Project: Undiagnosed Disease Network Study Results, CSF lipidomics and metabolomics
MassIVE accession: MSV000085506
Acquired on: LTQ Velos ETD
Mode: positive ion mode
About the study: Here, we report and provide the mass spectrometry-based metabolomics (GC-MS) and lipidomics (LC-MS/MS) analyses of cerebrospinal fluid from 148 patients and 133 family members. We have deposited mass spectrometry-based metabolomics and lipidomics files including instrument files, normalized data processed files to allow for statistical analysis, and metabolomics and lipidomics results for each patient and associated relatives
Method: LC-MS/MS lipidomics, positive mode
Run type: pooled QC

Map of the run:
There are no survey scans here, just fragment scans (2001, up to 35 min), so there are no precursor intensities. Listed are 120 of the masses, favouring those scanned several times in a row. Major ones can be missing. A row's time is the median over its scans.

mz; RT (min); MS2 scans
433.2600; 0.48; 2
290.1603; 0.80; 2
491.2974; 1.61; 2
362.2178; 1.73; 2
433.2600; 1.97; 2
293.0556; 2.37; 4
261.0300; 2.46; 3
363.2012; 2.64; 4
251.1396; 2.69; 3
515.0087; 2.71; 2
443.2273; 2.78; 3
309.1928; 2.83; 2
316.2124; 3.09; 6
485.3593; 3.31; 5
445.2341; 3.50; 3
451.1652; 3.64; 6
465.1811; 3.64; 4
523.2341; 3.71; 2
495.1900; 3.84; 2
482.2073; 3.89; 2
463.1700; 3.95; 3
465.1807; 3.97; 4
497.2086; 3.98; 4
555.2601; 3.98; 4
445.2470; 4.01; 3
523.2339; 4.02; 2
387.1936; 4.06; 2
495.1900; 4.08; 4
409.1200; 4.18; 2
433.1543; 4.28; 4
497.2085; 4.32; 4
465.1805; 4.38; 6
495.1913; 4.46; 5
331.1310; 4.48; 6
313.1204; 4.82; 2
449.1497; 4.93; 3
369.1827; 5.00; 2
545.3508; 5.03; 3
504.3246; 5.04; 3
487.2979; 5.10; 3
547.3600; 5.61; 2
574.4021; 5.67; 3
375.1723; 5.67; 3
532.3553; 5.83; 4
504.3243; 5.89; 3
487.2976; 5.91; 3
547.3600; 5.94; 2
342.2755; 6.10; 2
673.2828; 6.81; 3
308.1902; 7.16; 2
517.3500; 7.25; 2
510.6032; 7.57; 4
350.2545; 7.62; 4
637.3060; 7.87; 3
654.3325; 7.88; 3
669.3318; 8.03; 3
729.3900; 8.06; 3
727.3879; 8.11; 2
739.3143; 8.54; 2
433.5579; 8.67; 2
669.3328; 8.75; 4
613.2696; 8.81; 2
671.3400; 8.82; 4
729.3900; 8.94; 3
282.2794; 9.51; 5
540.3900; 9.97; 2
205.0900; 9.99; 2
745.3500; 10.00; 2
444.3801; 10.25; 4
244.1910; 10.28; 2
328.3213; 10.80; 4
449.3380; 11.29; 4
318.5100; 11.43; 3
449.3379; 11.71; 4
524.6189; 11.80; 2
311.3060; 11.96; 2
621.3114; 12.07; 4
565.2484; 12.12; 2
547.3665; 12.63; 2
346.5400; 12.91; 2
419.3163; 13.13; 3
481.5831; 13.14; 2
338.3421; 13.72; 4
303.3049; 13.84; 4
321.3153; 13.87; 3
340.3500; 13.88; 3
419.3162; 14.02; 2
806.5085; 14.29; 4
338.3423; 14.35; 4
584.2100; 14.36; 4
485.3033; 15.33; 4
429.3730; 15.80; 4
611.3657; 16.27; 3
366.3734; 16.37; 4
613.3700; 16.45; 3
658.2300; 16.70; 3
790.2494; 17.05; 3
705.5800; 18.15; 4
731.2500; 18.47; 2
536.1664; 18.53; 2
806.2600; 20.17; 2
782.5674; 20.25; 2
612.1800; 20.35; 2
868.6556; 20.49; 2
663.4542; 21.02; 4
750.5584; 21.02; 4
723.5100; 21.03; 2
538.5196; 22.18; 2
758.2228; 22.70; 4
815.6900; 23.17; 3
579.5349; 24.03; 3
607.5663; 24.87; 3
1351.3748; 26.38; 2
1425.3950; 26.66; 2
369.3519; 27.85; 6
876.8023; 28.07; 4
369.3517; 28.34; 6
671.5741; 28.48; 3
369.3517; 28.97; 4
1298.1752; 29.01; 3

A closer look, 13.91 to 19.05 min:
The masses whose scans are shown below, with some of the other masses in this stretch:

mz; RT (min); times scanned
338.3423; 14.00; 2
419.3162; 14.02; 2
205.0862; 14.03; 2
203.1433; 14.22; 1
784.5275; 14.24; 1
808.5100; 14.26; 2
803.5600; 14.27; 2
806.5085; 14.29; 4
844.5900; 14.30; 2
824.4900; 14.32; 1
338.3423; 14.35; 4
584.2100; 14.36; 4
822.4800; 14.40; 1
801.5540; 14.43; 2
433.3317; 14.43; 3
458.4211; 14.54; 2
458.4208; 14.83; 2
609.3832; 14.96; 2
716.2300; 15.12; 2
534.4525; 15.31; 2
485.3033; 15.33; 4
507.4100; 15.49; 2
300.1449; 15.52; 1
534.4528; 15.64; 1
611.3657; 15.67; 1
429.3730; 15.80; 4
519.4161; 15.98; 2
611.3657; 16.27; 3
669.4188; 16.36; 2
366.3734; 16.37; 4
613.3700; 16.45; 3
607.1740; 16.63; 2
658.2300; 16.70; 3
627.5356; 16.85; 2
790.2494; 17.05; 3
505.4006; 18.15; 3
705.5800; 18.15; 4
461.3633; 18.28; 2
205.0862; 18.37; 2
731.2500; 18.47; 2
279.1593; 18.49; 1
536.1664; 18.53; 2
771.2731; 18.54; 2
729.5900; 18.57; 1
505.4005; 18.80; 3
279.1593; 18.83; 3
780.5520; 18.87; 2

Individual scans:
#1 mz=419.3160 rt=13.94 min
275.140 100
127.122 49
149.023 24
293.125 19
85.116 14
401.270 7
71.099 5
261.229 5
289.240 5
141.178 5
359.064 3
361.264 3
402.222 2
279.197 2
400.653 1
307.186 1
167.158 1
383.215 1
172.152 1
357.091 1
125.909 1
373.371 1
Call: Composition C26H43O4+; not identified further. This scan alone may not settle the call. Some main peaks are unassigned, so the spectrum may be mixed.

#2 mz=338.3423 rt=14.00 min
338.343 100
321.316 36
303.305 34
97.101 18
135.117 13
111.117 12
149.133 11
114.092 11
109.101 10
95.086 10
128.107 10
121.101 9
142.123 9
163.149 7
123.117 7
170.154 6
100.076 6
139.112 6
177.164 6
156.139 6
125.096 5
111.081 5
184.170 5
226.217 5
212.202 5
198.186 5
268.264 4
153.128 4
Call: FA 22:1 amide, C22H43NO, [M+H]+ (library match). The chain is known only by its carbons and double bonds. Class: fatty acid amide.
Peak formulas, by exact mass:
- m/z 97.101 C7H13+
- m/z 109.101 C8H13+
- m/z 111.117 C8H15+
- m/z 114.092 C6H12NO+
- m/z 121.101 C9H13+
- m/z 123.117 C9H15+
- m/z 128.107 C7H14NO+
- m/z 135.117 C10H15+
- m/z 139.112 C9H15O+
- m/z 142.123 C8H16NO+
- m/z 149.133 C11H17+
- m/z 153.128 C10H17O+
- m/z 156.139 C9H18NO+
- m/z 163.149 C12H19+
- m/z 170.154 C10H20NO+
- m/z 177.164 C13H21+
- m/z 184.170 C11H22NO+
- m/z 198.186 C12H24NO+
- m/z 212.202 C13H26NO+
- m/z 226.217 C14H28NO+
- m/z 268.264 C17H34NO+ loss of C5H10
- m/z 303.305 C22H39+ loss of H2O + NH3
- m/z 321.316 C22H41O+ loss of NH3
- m/z 338.343 precursor

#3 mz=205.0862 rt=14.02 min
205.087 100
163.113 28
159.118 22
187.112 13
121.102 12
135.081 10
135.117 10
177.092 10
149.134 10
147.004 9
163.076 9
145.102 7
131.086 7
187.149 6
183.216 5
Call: Composition C12H13O3+; not identified further. This scan alone may not settle the call.

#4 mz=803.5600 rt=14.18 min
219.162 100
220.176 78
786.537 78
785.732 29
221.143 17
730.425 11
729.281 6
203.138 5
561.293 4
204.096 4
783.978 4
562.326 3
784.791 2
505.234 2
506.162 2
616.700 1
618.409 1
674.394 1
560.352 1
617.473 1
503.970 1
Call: Best ion formula, uncertain: C48H73N4O6+. What was isolated is the M+2 isotope of that ion.

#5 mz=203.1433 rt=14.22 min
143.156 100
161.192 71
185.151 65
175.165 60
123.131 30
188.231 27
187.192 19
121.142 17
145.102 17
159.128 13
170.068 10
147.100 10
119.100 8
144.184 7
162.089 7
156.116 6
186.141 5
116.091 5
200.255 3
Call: Best ion formula, uncertain: C14H19O+. This scan alone may not settle the call. Some main peaks are unassigned, so the spectrum may be mixed.

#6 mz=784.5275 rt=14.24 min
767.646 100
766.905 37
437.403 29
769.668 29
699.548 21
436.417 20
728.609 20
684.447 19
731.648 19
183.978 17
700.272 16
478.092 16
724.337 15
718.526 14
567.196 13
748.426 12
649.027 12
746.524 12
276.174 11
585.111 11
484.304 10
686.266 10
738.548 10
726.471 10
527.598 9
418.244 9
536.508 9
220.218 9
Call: Best ion formula, uncertain: C48H70N3O6+. Another ion of the same compound would help confirm this. Some main peaks are unassigned, so the spectrum may be mixed.

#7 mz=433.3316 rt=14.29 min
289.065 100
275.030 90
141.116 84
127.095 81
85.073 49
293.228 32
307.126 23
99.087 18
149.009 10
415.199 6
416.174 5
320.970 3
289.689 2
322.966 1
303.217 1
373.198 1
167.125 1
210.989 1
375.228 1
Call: Best ion formula, uncertain: C27H45O4+. This scan alone may not settle the call. Some main peaks are unassigned, so the spectrum may be mixed.

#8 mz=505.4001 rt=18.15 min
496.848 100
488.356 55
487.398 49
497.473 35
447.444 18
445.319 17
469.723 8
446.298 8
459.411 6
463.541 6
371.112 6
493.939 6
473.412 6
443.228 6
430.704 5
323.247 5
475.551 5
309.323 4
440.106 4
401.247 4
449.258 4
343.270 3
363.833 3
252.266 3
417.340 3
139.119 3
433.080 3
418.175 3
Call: Best ion formula, uncertain: C30H53N2O4+. This scan alone may not settle the call.

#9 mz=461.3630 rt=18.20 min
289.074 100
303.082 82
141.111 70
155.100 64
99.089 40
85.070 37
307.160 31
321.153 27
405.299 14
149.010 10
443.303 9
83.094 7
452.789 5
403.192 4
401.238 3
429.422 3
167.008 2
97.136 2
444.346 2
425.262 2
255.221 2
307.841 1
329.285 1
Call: Composition C29H49O4+; not identified further. This scan alone may not settle the call. Some main peaks are unassigned, so the spectrum may be mixed.

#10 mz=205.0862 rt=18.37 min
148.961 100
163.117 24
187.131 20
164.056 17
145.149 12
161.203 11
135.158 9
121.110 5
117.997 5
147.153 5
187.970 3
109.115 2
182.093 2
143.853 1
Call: Best ion formula, uncertain: C12H13O3+. This scan alone may not settle the call. Some main peaks are unassigned, so the spectrum may be mixed.

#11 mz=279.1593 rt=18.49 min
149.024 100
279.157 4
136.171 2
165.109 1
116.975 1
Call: C16H23O4+; most likely C16H22O4 as [M+H]+. No structure assigned. Likely class: Benzene and substituted derivatives.
Chance of each structure for C16H22O4 [M+H]+:
- Octyl hydrogen phthalate, CCCCCCCCOC(=O)c1ccccc1C(=O)O, p=0.32
- Dibutyl phthalate, CCCCOC(=O)c1ccccc1C(=O)OCCCC, p=0.07
- Diisobutyl phthalate, CC(C)COC(=O)c1ccccc1C(=O)OCC(C)C, p=0.06
- not listed, p=0.55
Peak formulas, by exact mass:
- m/z 149.024 C8H5O3+
- m/z 279.157 precursor

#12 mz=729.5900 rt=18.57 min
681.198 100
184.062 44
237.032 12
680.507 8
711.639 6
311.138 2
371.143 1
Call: Best ion formula, uncertain: C41H82N2O6P+. This scan alone may not settle the call. Some main peaks are unassigned, so the spectrum may be mixed.

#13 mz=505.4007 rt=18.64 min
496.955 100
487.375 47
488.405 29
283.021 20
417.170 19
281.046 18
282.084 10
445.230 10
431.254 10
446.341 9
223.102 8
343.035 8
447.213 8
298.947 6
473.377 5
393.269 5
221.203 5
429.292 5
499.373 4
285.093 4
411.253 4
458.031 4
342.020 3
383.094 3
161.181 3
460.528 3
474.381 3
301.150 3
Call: Best ion formula, uncertain: C30H53N2O4+. This scan alone may not settle the call. Some main peaks are unassigned, so the spectrum may be mixed.

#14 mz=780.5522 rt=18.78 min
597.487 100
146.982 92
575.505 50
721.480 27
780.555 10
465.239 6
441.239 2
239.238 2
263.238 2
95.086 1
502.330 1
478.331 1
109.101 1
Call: C42H80NNaO8P+; most likely C42H80NO8P as [M+Na]+. No structure assigned. Likely class: Glycerophospholipids.
Peak formulas, by exact mass:
- m/z 146.982 C2H5NaO4P+
- m/z 465.239 C23H39NaO6P+
- m/z 575.505 C37H67O4+
- m/z 721.480 C39H71NaO8P+ loss of C3H9N
- m/z 780.555 precursor

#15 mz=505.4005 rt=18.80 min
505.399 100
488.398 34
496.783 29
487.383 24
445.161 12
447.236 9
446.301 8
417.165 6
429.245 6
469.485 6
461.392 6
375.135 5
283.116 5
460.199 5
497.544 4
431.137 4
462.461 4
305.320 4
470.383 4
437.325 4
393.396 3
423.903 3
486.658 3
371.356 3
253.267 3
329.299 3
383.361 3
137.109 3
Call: Best ion formula, uncertain: C30H53N2O4+.

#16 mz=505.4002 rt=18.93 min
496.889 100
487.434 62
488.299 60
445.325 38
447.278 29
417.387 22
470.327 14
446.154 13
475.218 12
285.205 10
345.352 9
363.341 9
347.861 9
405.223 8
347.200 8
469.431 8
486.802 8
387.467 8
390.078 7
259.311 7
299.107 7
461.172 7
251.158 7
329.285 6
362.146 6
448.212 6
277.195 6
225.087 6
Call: Best ion formula, uncertain: C30H53N2O4+. This scan alone may not settle the call.

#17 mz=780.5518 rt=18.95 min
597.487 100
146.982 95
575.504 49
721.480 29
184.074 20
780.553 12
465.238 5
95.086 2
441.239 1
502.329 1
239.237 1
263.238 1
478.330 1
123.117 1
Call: C42H80NNaO8P+; most likely C42H80NO8P as [M+Na]+. No structure assigned. Likely class: Glycerophospholipids.
Peak formulas, by exact mass:
- m/z 146.982 C2H5NaO4P+
- m/z 465.238 C23H39NaO6P+
- m/z 721.480 C39H71NaO8P+ loss of C3H9N
- m/z 780.553 precursor

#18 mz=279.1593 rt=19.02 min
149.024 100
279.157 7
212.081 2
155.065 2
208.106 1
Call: C16H23O4+; most likely C16H22O4 as [M+H]+. No structure assigned. Likely class: Benzene and substituted derivatives.
Chance of each structure for C16H22O4 [M+H]+:
- Dibutyl phthalate, CCCCOC(=O)c1ccccc1C(=O)OCCCC, p=0.34
- Octyl hydrogen phthalate, CCCCCCCCOC(=O)c1ccccc1C(=O)O, p=0.07
- Diisobutyl phthalate, CC(C)COC(=O)c1ccccc1C(=O)OCC(C)C, p=0.06
- not listed, p=0.53
Peak formulas, by exact mass:
- m/z 149.024 C8H5O3+
- m/z 279.157 precursor

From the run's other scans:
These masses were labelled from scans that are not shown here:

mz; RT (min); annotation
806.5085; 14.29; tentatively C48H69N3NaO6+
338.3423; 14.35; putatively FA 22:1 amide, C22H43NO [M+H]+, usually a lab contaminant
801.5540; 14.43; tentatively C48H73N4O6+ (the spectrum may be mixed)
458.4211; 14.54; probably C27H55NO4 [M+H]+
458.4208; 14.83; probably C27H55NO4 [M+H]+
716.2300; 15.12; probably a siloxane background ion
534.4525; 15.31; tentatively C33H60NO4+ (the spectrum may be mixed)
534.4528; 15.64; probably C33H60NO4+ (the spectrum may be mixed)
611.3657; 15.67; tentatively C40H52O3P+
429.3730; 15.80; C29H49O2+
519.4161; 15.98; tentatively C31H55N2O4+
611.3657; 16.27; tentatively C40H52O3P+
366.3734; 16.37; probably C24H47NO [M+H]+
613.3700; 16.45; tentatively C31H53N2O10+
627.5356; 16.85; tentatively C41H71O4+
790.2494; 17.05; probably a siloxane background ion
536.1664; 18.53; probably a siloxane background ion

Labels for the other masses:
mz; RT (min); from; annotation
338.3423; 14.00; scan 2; putatively FA 22:1 amide, C22H43NO [M+H]+, usually a lab contaminant
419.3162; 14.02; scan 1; probably C26H43O4+ (the spectrum may be mixed)
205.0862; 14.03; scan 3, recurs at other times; probably C12H13O3+ (perhaps background, or a peak's tail)
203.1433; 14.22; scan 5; tentatively C14H19O+ (the spectrum may be mixed)
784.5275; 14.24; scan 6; tentatively C48H70N3O6+ (the spectrum may be mixed)
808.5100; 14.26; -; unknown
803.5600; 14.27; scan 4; perhaps an isotope peak of C48H73N4O6+
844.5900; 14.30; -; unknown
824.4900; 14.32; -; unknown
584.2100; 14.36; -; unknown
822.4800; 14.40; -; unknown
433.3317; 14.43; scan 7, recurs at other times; tentatively C27H45O4+ (the spectrum may be mixed) (perhaps background, or a peak's tail)
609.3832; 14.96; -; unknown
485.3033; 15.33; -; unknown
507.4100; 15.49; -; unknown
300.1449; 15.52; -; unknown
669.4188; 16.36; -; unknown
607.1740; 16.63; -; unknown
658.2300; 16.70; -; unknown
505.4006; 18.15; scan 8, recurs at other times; tentatively C30H53N2O4+ (perhaps background, or a peak's tail)
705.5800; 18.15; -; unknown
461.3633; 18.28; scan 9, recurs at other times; probably C29H49O4+ (the spectrum may be mixed) (perhaps background, or a peak's tail)
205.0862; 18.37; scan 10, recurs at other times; tentatively C12H13O3+ (the spectrum may be mixed) (perhaps background, or a peak's tail)
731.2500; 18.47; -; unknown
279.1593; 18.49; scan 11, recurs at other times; probably C16H22O4 [M+H]+ (perhaps background, or a peak's tail)
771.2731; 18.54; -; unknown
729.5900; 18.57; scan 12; tentatively C41H82N2O6P+ (the spectrum may be mixed)
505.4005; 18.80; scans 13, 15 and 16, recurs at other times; tentatively C30H53N2O4+ (the spectrum may be mixed) (perhaps background, or a peak's tail)
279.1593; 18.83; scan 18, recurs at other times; probably C16H22O4 [M+H]+ (perhaps background, or a peak's tail)
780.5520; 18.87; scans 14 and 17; probably C42H80NO8P [M+Na]+